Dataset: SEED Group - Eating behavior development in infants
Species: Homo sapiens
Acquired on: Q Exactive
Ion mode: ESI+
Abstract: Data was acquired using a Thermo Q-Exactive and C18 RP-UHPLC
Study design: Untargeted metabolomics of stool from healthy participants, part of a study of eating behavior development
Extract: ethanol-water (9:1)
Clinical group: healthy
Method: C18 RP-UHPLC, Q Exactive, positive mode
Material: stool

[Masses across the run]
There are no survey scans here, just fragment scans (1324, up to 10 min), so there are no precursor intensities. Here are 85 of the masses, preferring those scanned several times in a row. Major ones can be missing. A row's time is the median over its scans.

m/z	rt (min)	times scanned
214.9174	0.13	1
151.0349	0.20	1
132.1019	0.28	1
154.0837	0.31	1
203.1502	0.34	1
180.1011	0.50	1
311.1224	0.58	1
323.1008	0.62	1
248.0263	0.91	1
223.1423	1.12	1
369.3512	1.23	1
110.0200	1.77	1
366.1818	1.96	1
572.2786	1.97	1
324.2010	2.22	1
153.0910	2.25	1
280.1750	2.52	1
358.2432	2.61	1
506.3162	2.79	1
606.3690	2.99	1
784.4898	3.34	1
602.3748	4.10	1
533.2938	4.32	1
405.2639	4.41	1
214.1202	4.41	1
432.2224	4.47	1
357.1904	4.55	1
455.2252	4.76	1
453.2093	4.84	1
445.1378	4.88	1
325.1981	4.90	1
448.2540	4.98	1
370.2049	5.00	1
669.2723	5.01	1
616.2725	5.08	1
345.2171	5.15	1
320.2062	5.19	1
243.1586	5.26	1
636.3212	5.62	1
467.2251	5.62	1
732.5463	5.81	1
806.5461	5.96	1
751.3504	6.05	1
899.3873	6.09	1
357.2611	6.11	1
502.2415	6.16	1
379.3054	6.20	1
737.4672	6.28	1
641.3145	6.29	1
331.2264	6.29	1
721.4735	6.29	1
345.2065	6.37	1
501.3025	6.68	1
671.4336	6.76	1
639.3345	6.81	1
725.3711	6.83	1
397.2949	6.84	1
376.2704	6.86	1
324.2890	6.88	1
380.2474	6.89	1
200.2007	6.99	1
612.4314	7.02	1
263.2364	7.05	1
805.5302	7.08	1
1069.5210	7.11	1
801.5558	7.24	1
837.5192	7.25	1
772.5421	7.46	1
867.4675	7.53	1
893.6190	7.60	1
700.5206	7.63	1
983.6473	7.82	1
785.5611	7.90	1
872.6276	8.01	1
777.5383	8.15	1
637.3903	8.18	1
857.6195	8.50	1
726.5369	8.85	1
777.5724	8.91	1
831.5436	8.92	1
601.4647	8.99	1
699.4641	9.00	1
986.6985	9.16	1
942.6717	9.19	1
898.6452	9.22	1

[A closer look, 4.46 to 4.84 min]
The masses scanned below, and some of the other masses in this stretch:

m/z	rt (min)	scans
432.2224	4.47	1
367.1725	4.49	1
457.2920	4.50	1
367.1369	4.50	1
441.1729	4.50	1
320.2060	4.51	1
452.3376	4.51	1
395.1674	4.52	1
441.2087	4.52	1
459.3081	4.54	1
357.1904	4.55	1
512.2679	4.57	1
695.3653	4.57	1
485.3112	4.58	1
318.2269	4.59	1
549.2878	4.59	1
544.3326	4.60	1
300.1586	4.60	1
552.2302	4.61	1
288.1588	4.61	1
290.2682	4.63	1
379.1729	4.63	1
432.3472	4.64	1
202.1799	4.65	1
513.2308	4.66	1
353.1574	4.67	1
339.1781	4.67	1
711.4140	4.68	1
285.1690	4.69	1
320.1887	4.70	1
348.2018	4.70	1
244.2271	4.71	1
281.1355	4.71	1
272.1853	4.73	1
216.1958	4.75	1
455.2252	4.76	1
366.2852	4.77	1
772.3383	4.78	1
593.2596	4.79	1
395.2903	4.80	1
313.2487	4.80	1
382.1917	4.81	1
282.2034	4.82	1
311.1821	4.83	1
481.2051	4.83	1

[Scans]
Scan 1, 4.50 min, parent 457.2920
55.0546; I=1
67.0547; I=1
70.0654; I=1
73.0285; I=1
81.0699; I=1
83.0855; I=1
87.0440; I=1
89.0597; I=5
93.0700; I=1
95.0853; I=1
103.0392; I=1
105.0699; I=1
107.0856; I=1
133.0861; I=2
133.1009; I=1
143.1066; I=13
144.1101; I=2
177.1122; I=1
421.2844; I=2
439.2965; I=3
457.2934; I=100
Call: The ion is C26H42NaO5+. This ion alone may not settle the call.
Assigned peaks:
- 55.0546 = C4H7+
- 67.0547 = C5H7+
- 73.0285 = C3H5O2+
- 81.0699 = C6H9+
- 83.0855 = C6H11+
- 87.0440 = C4H7O2+
- 93.0700 = C7H9+
- 95.0853 = C7H11+
- 103.0392 = C4H7O3+
- 105.0699 = C8H9+
- 107.0856 = C8H11+
- 143.1066 = C8H15O2+
- 457.2934 = C26H42NaO5+ (precursor)

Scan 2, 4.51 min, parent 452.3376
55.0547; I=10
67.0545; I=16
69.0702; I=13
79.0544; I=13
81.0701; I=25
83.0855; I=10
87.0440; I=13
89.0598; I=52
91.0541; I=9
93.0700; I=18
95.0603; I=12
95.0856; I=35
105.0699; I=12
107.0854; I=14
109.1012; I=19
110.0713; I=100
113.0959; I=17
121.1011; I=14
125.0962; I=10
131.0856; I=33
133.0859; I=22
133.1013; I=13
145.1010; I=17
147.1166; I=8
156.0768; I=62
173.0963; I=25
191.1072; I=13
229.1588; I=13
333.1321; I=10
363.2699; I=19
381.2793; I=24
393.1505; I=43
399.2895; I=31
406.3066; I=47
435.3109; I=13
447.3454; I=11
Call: Tentative composition C26H46NO5+. Likely class: Steroids and steroid derivatives. This scan alone may not settle the call.
Assigned peaks:
- 55.0547 = C4H7+
- 67.0545 = C5H7+
- 69.0702 = C5H9+
- 79.0544 = C6H7+
- 81.0701 = C6H9+
- 83.0855 = C6H11+
- 87.0440 = C4H7O2+
- 91.0541 = C7H7+
- 93.0700 = C7H9+
- 95.0856 = C7H11+
- 105.0699 = C8H9+
- 107.0854 = C8H11+
- 109.1012 = C8H13+
- 113.0959 = C7H13O+
- 121.1011 = C9H13+
- 125.0962 = C8H13O+
- 131.0856 = C10H11+
- 145.1010 = C11H13+
- 147.1166 = C11H15+
- 173.0963 = C12H13O+
- 191.1072 = C12H15O2+
- 229.1588 = C16H21O+
- 363.2699 = C26H35O+
- 381.2793 = C26H37O2+
- 399.2895 = C26H39O3+ loss of 2 H2O + NH3
- 406.3066 = C25H42O4+•
- 435.3109 = C26H43O5+ loss of NH3

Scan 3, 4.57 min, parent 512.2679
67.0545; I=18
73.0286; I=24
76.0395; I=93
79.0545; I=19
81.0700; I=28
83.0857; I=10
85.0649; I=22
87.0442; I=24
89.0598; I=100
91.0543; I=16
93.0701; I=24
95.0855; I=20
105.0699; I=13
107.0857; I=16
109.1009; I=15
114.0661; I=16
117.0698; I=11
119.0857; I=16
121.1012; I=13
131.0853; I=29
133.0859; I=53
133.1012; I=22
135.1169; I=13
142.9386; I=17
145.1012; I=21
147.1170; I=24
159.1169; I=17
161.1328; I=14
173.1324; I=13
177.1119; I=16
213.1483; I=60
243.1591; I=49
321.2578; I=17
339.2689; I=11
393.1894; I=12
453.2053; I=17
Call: The ion is C26H42NO7S+. Likely class: Steroids and steroid derivatives.
Possible structures (probability):
- CC(CCC(=O)NCC(=O)O)C1CCC2C3CC=C4CC(OS(=O)(=O)O)CCC4(C)C3CCC12C as [M+H]+ 12%
- CC(CCC(=O)NCC(=O)O)C1CCC2C3C(O)CC4CC(OS(=O)(=O)O)CCC4(C)C3CCC12C as [M+H-H2O]+ 4%
- something else 84%
Assigned peaks:
- 67.0545 = C5H7+
- 73.0286 = C3H5O2+
- 76.0395 = C2H6NO2+
- 79.0545 = C6H7+
- 81.0700 = C6H9+
- 83.0857 = C6H11+
- 85.0649 = C5H9O+
- 87.0442 = C4H7O2+
- 91.0543 = C7H7+
- 93.0701 = C7H9+
- 95.0855 = C7H11+
- 105.0699 = C8H9+
- 107.0857 = C8H11+
- 109.1009 = C8H13+
- 117.0698 = C9H9+
- 119.0857 = C9H11+
- 121.1012 = C9H13+
- 131.0853 = C10H11+
- 135.1169 = C10H15+
- 145.1012 = C11H13+
- 147.1170 = C11H15+
- 159.1169 = C12H15+
- 161.1328 = C12H17+
- 173.1324 = C13H17+
- 213.1483 = C12H21O3+
- 243.1591 = C13H23O4+
- 321.2578 = C24H33+
- 339.2689 = C24H35O+ loss of C2H7NO6S

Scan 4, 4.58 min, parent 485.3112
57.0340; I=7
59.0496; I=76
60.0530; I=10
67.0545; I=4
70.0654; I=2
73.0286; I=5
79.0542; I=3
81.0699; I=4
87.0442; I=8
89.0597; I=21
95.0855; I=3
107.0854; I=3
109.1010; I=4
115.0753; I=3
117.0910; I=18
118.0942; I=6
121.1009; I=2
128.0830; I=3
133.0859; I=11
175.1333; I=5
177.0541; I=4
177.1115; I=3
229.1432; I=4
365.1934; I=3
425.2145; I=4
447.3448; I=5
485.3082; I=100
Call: Formula candidates: C26H45O8+, score 0.57. If C26H45O8+: peaks explained: 229.1432 C12H21O4+, 177.0541 C10H9O3+, 175.1333 C9H19O3+, 117.0910 C6H13O2+, 115.0753 C6H11O2+, 109.1010 C8H13+, 95.0855 C7H11+, 89.0597 C4H9O2+, 87.0442 C4H7O2+, 81.0699 C6H9+, 73.0286 C3H5O2+, 67.0545 C5H7+, 59.0496 C3H7O+, 57.0340 C3H5O+.

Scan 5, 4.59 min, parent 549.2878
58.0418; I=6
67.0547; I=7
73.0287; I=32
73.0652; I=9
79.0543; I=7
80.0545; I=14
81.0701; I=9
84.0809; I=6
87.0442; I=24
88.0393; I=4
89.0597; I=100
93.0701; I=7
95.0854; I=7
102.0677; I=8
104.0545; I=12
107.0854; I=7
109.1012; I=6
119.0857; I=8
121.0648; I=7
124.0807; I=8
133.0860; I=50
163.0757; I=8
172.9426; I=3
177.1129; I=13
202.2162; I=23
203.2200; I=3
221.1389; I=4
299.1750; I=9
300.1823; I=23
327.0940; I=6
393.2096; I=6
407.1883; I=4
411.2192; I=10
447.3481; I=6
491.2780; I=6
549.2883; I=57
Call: [M+Na]+ of C24H46O12; best candidate, uncertain: CCCCCC(=O)OCCOCCOCCOCCOCCOCCOCCOCCOCC(=O)O. Likely class: Carboxylic acids and derivatives. This ion alone may not settle the call.
Assigned peaks:
- 67.0547 = C5H7+
- 73.0287 = C3H5O2+
- 73.0652 = C4H9O+
- 79.0543 = C6H7+
- 81.0701 = C6H9+
- 87.0442 = C4H7O2+
- 89.0597 = C4H9O2+
- 93.0701 = C7H9+
- 95.0854 = C7H11+
- 107.0854 = C8H11+
- 109.1012 = C8H13+
- 119.0857 = C9H11+
- 121.0648 = C8H9O+
- 163.0757 = C10H11O2+
- 177.1129 = C8H17O4+
- 393.2096 = C16H34NaO9+ loss of C8H12O3
- 549.2883 = C24H46NaO12+ (precursor)

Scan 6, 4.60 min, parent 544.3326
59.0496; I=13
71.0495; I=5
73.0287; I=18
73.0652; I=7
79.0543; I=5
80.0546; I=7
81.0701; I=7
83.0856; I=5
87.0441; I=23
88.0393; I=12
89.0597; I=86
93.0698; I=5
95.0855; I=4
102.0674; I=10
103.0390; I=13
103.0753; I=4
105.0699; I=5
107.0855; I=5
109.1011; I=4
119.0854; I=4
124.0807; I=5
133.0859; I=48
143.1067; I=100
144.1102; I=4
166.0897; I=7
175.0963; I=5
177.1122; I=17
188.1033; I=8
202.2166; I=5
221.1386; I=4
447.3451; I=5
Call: Comes out with scan 5, and together they fit one molecule, C24H46O12, as [M+Na]+ there and [M+NH4]+ here. So this ion is probably C24H50NO12+.
Possible structures for C24H46O12 [M+NH4]+ (probability):
- CCCCCC(=O)OCCOCCOCCOCCOCCOCCOCCOCCOCC(=O)O 36%
- something else 64%
Assigned peaks:
- 59.0496 = C3H7O+
- 71.0495 = C4H7O+
- 73.0287 = C3H5O2+
- 73.0652 = C4H9O+
- 79.0543 = C6H7+
- 81.0701 = C6H9+
- 83.0856 = C6H11+
- 87.0441 = C4H7O2+
- 89.0597 = C4H9O2+
- 93.0698 = C7H9+
- 95.0855 = C7H11+
- 103.0390 = C4H7O3+
- 103.0753 = C5H11O2+
- 105.0699 = C8H9+
- 107.0855 = C8H11+
- 119.0854 = C9H11+
- 143.1067 = C8H15O2+
- 175.0963 = C8H15O4+
- 177.1122 = C8H17O4+
- 202.2166 = C12H28NO+
- 221.1386 = C10H21O5+

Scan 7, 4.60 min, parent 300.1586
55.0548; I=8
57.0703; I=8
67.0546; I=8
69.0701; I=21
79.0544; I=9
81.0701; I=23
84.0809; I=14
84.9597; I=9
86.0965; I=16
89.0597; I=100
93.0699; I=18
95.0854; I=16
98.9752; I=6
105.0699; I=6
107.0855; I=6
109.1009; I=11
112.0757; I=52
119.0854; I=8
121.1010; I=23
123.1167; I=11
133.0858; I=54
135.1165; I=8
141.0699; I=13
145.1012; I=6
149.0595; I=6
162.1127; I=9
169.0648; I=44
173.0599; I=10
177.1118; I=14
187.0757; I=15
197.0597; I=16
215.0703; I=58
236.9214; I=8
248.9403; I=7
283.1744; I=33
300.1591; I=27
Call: Ion C18H22NO3+, likely [M+H]+ of C18H21NO3; structure open.
Possible structures for C18H21NO3 [M+H]+ (probability):
- O=C(C=CC=CC=Cc1ccc(O)c(O)c1)N1CCCCC1 49%
- something else 51%
Assigned peaks:
- 55.0548 = C4H7+
- 57.0703 = C4H9+
- 67.0546 = C5H7+
- 69.0701 = C5H9+
- 79.0544 = C6H7+
- 81.0701 = C6H9+
- 84.0809 = C5H10N+
- 86.0965 = C5H12N+
- 93.0699 = C7H9+
- 95.0854 = C7H11+
- 105.0699 = C8H9+ loss of C10H13NO3
- 107.0855 = C8H11+ loss of C10H11NO3
- 109.1009 = C8H13+ loss of C10H9NO3
- 112.0757 = C6H10NO+ loss of C12H12O2
- 119.0854 = C9H11+ loss of C9H11NO3
- 121.1010 = C9H13+ loss of C9H9NO3
- 123.1167 = C9H15+ loss of C9H7NO3
- 135.1165 = C10H15+ loss of C8H7NO3
- 141.0699 = C11H9+ loss of C7H13NO3
- 145.1012 = C11H13+ loss of C7H9NO3
- 149.0595 = C9H9O2+ loss of C9H13NO
- 162.1127 = C7H16NO3+ loss of C11H6
- 169.0648 = C12H9O+ loss of C6H13NO2
- 173.0599 = C11H9O2+ loss of C7H13NO
- 187.0757 = C12H11O2+ loss of C6H11NO
- 197.0597 = C13H9O2+ loss of C5H13NO
- 215.0703 = C13H11O3+ loss of C5H11N
- 300.1591 = C18H22NO3+ (precursor)

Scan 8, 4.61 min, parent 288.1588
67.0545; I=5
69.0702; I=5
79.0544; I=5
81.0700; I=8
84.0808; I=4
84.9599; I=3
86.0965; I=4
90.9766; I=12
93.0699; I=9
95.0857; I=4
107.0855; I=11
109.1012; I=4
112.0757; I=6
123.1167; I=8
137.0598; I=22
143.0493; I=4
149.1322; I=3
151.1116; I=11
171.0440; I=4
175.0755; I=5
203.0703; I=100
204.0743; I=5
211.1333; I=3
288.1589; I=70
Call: The ion is C17H22NO3+.
Assigned peaks:
- 67.0545 = C5H7+
- 69.0702 = C5H9+
- 79.0544 = C6H7+
- 81.0700 = C6H9+
- 84.0808 = C5H10N+
- 93.0699 = C7H9+ loss of C10H13NO3
- 107.0855 = C8H11+ loss of C9H11NO3
- 112.0757 = C6H10NO+ loss of C11H12O2
- 123.1167 = C9H15+ loss of C8H7NO3
- 137.0598 = C8H9O2+ loss of C9H13NO
- 143.0493 = C10H7O+ loss of C7H15NO2
- 151.1116 = C10H15O+ loss of C7H7NO2
- 175.0755 = C11H11O2+ loss of C6H11NO
- 203.0703 = C12H11O3+ loss of C5H11N
- 288.1589 = C17H22NO3+ (precursor)

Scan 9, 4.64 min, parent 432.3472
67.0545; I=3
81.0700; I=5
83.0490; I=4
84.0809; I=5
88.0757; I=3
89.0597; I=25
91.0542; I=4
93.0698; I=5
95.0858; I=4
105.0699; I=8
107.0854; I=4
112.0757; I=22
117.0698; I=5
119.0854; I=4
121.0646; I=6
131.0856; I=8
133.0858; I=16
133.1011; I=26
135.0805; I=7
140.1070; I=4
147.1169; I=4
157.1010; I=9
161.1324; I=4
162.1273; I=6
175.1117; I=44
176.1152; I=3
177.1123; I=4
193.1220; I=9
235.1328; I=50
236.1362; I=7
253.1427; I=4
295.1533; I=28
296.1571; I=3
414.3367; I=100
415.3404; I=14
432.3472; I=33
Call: Ion C27H46NO3+, likely [M+H]+ of C27H45NO3; structure open. Likely class: Steroids and steroid derivatives.
Possible structures for C27H45NO3 [M+H]+ (probability):
- CC1CNC2C(C)C3C(CC4C5CCC6CC(O)CCC6(C)C5CCC43C)OC2(O)C1 16%
- Peimine, CC1CCC2N(C1)CC1C3CC4C(CC(O)C5CC(O)CCC54C)C3CCC1C2(C)O 9%
- CC1CNC2(CC1O)OC1CC3C4CCC5CC(O)CCC5(C)C4CCC3(C)C1C2C 5%
- CC1CCC2C(C)C3CCC4(O)C(CC5C4CC(O)C4CC(O)CCC45C)C3CN2C1 3%
- something else 67%
Assigned peaks:
- 81.0700 = C6H9+
- 84.0809 = C5H10N+
- 93.0698 = C7H9+
- 95.0858 = C7H11+
- 105.0699 = C8H9+
- 107.0854 = C8H11+
- 112.0757 = C6H10NO+
- 117.0698 = C9H9+
- 119.0854 = C9H11+
- 121.0646 = C8H9O+
- 131.0856 = C10H11+
- 135.0805 = C9H11O+
- 140.1070 = C8H14NO+
- 147.1169 = C11H15+
- 157.1010 = C12H13+
- 162.1273 = C11H16N+
- 175.1117 = C12H15O+
- 193.1220 = C12H17O2+
- 235.1328 = C14H19O3+ loss of C13H27N
- 414.3367 = C27H44NO2+ loss of H2O
- 432.3472 = C27H46NO3+ (precursor)

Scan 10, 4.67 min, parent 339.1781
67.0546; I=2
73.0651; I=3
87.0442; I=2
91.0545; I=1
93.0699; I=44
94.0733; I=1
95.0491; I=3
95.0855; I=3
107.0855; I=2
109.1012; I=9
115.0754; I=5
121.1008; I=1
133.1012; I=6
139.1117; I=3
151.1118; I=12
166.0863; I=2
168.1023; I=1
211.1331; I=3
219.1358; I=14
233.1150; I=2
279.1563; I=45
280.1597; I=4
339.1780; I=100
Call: Ion C16H28NaO6+, likely [M+Na]+ of C16H28O6; structure open.
Assigned peaks:
- 67.0546 = C5H7+
- 73.0651 = C4H9O+
- 93.0699 = C7H9+
- 95.0491 = C6H7O+
- 95.0855 = C7H11+
- 107.0855 = C8H11+
- 109.1012 = C8H13+
- 115.0754 = C6H11O2+
- 139.1117 = C9H15O+
- 151.1118 = C10H15O+ loss of C6H13NaO5
- 211.1331 = C12H19O3+ loss of C4H9NaO3
- 219.1358 = C12H20NaO2+ loss of C4H8O4
- 233.1150 = C12H18NaO3+ loss of C4H10O3
- 279.1563 = C14H24NaO4+ loss of C2H4O2
- 339.1780 = C16H28NaO6+ (precursor)

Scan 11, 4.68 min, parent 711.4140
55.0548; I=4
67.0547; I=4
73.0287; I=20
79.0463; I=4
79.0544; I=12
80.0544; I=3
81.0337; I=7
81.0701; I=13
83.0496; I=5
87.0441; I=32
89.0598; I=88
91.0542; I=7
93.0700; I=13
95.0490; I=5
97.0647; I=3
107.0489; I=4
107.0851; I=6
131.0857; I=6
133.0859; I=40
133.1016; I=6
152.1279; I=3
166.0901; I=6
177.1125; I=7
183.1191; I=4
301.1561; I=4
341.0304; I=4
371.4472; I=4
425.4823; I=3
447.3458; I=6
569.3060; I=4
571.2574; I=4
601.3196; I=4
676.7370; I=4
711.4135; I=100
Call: Ion C32H64NaO15+, likely [M+Na]+ of C32H64O15; structure open. This ion alone may not settle the call.
Assigned peaks:
- 55.0548 = C4H7+
- 67.0547 = C5H7+
- 73.0287 = C3H5O2+
- 79.0544 = C6H7+
- 81.0337 = C5H5O+
- 81.0701 = C6H9+
- 83.0496 = C5H7O+
- 87.0441 = C4H7O2+
- 89.0598 = C4H9O2+
- 91.0542 = C7H7+
- 93.0700 = C7H9+
- 95.0490 = C6H7O+
- 107.0489 = C7H7O+
- 107.0851 = C8H11+
- 131.0857 = C10H11+
- 177.1125 = C8H17O4+
- 571.2574 = C22H44NaO15+ loss of C10H20
- 711.4135 = C32H64NaO15+ (precursor)

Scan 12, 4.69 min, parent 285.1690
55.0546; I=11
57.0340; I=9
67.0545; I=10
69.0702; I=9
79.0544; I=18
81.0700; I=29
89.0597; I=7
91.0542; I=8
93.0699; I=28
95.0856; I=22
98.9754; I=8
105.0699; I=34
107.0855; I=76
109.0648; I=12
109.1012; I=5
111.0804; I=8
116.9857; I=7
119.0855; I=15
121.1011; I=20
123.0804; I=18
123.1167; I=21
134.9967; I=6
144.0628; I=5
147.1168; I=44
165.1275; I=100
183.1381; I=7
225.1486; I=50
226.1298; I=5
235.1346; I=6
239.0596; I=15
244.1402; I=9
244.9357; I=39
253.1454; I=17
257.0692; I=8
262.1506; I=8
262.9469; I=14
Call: Ion C15H25O5+, likely [M+H]+ of C15H24O5; structure open.
Assigned peaks:
- 55.0546 = C4H7+
- 57.0340 = C3H5O+
- 67.0545 = C5H7+
- 69.0702 = C5H9+
- 79.0544 = C6H7+
- 81.0700 = C6H9+
- 89.0597 = C4H9O2+ loss of C11H16O3
- 91.0542 = C7H7+ loss of C8H18O5
- 93.0699 = C7H9+ loss of C8H16O5
- 95.0856 = C7H11+ loss of C8H14O5
- 105.0699 = C8H9+ loss of C7H16O5
- 107.0855 = C8H11+ loss of C7H14O5
- 109.0648 = C7H9O+ loss of C8H16O4
- 109.1012 = C8H13+ loss of C7H12O5
- 111.0804 = C7H11O+ loss of C8H14O4
- 119.0855 = C9H11+ loss of C6H14O5
- 121.1011 = C9H13+ loss of C6H12O5
- 123.0804 = C8H11O+ loss of C7H14O4
- 123.1167 = C9H15+ loss of C6H10O5
- 147.1168 = C11H15+ loss of C4H10O5
- 165.1275 = C11H17O+ loss of C4H8O4
- 183.1381 = C11H19O2+ loss of C4H6O3
- 225.1486 = C13H21O3+ loss of C2H4O2

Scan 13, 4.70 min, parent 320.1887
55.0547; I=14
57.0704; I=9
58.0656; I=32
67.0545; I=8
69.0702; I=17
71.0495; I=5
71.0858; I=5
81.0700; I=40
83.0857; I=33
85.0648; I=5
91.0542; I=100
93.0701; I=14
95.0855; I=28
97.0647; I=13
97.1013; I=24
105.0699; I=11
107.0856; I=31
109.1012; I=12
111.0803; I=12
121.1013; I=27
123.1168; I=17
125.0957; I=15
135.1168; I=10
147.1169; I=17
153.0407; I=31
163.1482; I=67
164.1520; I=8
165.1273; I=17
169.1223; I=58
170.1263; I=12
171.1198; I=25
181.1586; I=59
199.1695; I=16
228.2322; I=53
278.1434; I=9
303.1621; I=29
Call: Ion C15H30NO4S+, likely [M+H]+ of C15H29NO4S; structure open. Likely class: Carboxylic acids and derivatives.
Possible structures for C15H29NO4S [M+H]+ (probability):
- CCCCCCCCCC(CC(=O)O)SCC(N)C(=O)O (in silico) 18%
- something else 82%
Assigned peaks:
- 55.0547 = C4H7+
- 57.0704 = C4H9+
- 58.0656 = C3H8N+
- 67.0545 = C5H7+
- 69.0702 = C5H9+
- 71.0495 = C4H7O+
- 71.0858 = C5H11+
- 81.0700 = C6H9+
- 83.0857 = C6H11+
- 85.0648 = C5H9O+
- 91.0542 = C7H7+
- 93.0701 = C7H9+
- 95.0855 = C7H11+
- 97.0647 = C6H9O+
- 97.1013 = C7H13+
- 105.0699 = C8H9+
- 107.0856 = C8H11+
- 109.1012 = C8H13+
- 111.0803 = C7H11O+
- 121.1013 = C9H13+
- 123.1168 = C9H15+ loss of C6H15NO4S
- 125.0957 = C8H13O+ loss of C7H17NO3S
- 135.1168 = C10H15+
- 147.1169 = C11H15+
- 163.1482 = C12H19+
- 165.1273 = C11H17O+
- 169.1223 = C10H17O2+ loss of C5H13NO2S
- 171.1198 = C10H19S+ loss of C5H11NO4
- 181.1586 = C12H21O+ loss of C3H9NO3S
- 199.1695 = C12H23O2+ loss of C3H7NO2S
- 228.2322 = C14H30NO+ loss of CO3S
- 278.1434 = C12H24NO4S+ loss of C3H6
- 303.1621 = C15H27O4S+ loss of NH3

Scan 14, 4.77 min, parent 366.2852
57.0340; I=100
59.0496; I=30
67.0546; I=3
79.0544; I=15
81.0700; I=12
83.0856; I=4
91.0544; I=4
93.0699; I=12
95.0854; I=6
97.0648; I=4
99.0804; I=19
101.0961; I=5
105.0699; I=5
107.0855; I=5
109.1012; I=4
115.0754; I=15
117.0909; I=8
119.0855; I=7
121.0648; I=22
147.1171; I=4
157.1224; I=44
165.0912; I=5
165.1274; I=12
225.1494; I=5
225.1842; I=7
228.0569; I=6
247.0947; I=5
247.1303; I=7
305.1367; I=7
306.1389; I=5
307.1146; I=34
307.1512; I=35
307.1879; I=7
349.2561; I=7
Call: Ion C18H40NO6+, likely [M+NH4]+ of C18H36O6; structure open.
Possible structures for C18H36O6 [M+NH4]+ (probability):
- 1,5,9,13,17,21-hexaoxacyclotetracosane, C1COCCCOCCCOCCCOCCCOCCCOC1 8%
- CC1COC(C)COC(C)COC(C)COC(C)COC(C)CO1 6%
- C=CCOCC(C)OCC(C)OCC(C)OCC(C)OCC(C)O 4%
- something else 82%
Assigned peaks:
- 57.0340 = C3H5O+
- 59.0496 = C3H7O+
- 79.0544 = C6H7+
- 81.0700 = C6H9+
- 91.0544 = C7H7+
- 93.0699 = C7H9+
- 95.0854 = C7H11+
- 99.0804 = C6H11O+
- 101.0961 = C6H13O+
- 105.0699 = C8H9+
- 107.0855 = C8H11+
- 109.1012 = C8H13+
- 115.0754 = C6H11O2+
- 117.0909 = C6H13O2+
- 119.0855 = C9H11+
- 121.0648 = C8H9O+
- 157.1224 = C9H17O2+
- 165.0912 = C10H13O2+
- 165.1274 = C11H17O+

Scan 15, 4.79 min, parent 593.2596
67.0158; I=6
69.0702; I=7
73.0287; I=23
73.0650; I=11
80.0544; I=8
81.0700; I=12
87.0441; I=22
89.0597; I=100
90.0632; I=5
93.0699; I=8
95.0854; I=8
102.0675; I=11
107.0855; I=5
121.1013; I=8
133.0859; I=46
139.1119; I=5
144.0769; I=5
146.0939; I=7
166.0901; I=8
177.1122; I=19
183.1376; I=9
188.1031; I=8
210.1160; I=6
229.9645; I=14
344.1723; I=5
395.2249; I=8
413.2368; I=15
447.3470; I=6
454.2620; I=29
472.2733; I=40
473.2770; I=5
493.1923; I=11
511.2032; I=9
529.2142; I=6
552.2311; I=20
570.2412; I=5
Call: Low-mass fragments fit 139.1119 C9H15O+, 121.1013 C9H13+, 107.0855 C8H11+, 95.0854 C7H11+, 93.0699 C7H9+, 89.0597 C4H9O2+, 87.0441 C4H7O2+, 81.0700 C6H9+, 73.0650 C4H9O+, 73.0287 C3H5O2+, 69.0702 C5H9+.

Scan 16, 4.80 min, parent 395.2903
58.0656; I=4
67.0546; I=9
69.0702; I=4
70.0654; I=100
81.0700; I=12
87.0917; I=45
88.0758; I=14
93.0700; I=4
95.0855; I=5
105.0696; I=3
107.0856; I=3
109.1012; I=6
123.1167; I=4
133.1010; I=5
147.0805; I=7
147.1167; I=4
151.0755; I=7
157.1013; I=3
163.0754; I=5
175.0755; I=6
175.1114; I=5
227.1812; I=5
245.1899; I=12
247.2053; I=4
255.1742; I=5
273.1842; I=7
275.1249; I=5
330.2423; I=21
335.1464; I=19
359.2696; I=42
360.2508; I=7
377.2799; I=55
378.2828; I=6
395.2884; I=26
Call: Ion C22H39N2O4+, likely [M+H]+ of C22H38N2O4; structure open.
Assigned peaks:
- 67.0546 = C5H7+
- 69.0702 = C5H9+
- 70.0654 = C4H8N+
- 81.0700 = C6H9+
- 87.0917 = C4H11N2+
- 88.0758 = C4H10NO+
- 95.0855 = C7H11+
- 109.1012 = C8H13+
- 123.1167 = C9H15+
- 147.0805 = C10H11O+
- 147.1167 = C11H15+
- 151.0755 = C9H11O2+
- 163.0754 = C10H11O2+
- 175.0755 = C11H11O2+
- 175.1114 = C12H15O+
- 245.1899 = C17H25O+ loss of C5H14N2O3
- 330.2423 = C21H32NO2+
- 359.2696 = C22H35N2O2+ loss of 2 H2O
- 377.2799 = C22H37N2O3+ loss of H2O
- 395.2884 = C22H39N2O4+ (precursor)

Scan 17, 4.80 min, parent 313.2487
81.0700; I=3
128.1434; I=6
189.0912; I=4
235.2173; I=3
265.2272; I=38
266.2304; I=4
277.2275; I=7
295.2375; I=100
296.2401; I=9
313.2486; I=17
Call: Ion C17H33N2O3+, likely [M+H]+ of C17H32N2O3; structure open.
Assigned peaks:
- 128.1434 = C8H18N+ loss of C9H15NO3
- 265.2272 = C16H29N2O+ loss of CH4O2
- 277.2275 = C17H29N2O+ loss of 2 H2O
- 295.2375 = C17H31N2O2+ loss of H2O
- 313.2486 = C17H33N2O3+ (precursor)

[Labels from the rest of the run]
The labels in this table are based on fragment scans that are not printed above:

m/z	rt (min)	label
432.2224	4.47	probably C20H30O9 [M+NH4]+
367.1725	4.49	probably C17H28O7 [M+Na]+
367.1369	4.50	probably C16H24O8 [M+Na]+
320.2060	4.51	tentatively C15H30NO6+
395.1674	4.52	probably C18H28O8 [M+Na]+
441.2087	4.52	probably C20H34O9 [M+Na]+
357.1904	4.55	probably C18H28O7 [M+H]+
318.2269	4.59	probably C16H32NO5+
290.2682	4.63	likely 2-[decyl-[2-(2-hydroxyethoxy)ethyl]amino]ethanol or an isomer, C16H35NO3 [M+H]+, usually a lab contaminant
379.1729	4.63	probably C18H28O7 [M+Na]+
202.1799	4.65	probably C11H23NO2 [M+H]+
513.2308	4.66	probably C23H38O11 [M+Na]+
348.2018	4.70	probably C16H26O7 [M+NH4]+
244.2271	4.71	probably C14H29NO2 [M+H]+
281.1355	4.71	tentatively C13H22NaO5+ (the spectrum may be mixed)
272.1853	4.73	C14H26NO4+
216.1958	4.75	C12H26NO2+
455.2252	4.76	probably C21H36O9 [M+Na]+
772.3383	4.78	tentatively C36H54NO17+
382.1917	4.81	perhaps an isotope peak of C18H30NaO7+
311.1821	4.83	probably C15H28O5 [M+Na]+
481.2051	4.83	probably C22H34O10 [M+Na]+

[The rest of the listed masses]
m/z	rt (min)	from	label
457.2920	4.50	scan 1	probably C26H42NaO5+
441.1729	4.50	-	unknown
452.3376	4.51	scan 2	tentatively C26H46NO5+
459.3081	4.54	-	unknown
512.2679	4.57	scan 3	C26H42NO7S+
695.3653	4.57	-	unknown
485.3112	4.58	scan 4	unknown
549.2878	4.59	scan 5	tentatively CCCCCC(=O)OCCOCCOCCOCCOCCOCCOCCOCCOCC(=O)O, C24H46O12 [M+Na]+, usually a lab contaminant
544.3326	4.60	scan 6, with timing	probably [M+NH4]+ of the molecule that gives 549.2878 (tentatively CCCCCC(=O)OCCOCCOCCOCCOCCOCCOCCOCCOCC(=O)O), usually a lab contaminant
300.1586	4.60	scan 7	probably C18H21NO3 [M+H]+
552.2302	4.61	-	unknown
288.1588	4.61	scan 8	C17H22NO3+
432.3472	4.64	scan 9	probably C27H45NO3 [M+H]+
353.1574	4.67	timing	probably [M+Na]+ of the molecule that gives 348.2018 (C16H26O7)
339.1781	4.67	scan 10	probably C16H28O6 [M+Na]+
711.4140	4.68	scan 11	probably C32H64O15 [M+Na]+
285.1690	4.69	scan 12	probably C15H24O5 [M+H]+
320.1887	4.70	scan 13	probably C15H29NO4S [M+H]+
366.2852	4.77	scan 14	probably C18H36O6 [M+NH4]+
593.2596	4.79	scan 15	unknown
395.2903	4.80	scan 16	probably C22H38N2O4 [M+H]+
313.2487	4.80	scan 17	probably C17H32N2O3 [M+H]+
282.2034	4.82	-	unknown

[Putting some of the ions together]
- At 4.59 min, 2 masses probably come from one molecule, tentatively CCCCCC(=O)OCCOCCOCCOCCOCCOCCOCCOCCOCC(=O)O (C24H46O12), usually a lab contaminant: 549.2878 [M+Na]+ and 544.3326 [M+NH4]+.
- At 4.70 min, 2 masses probably come from one molecule, C16H26O7: 348.2018 [M+NH4]+ and 353.1574 [M+Na]+.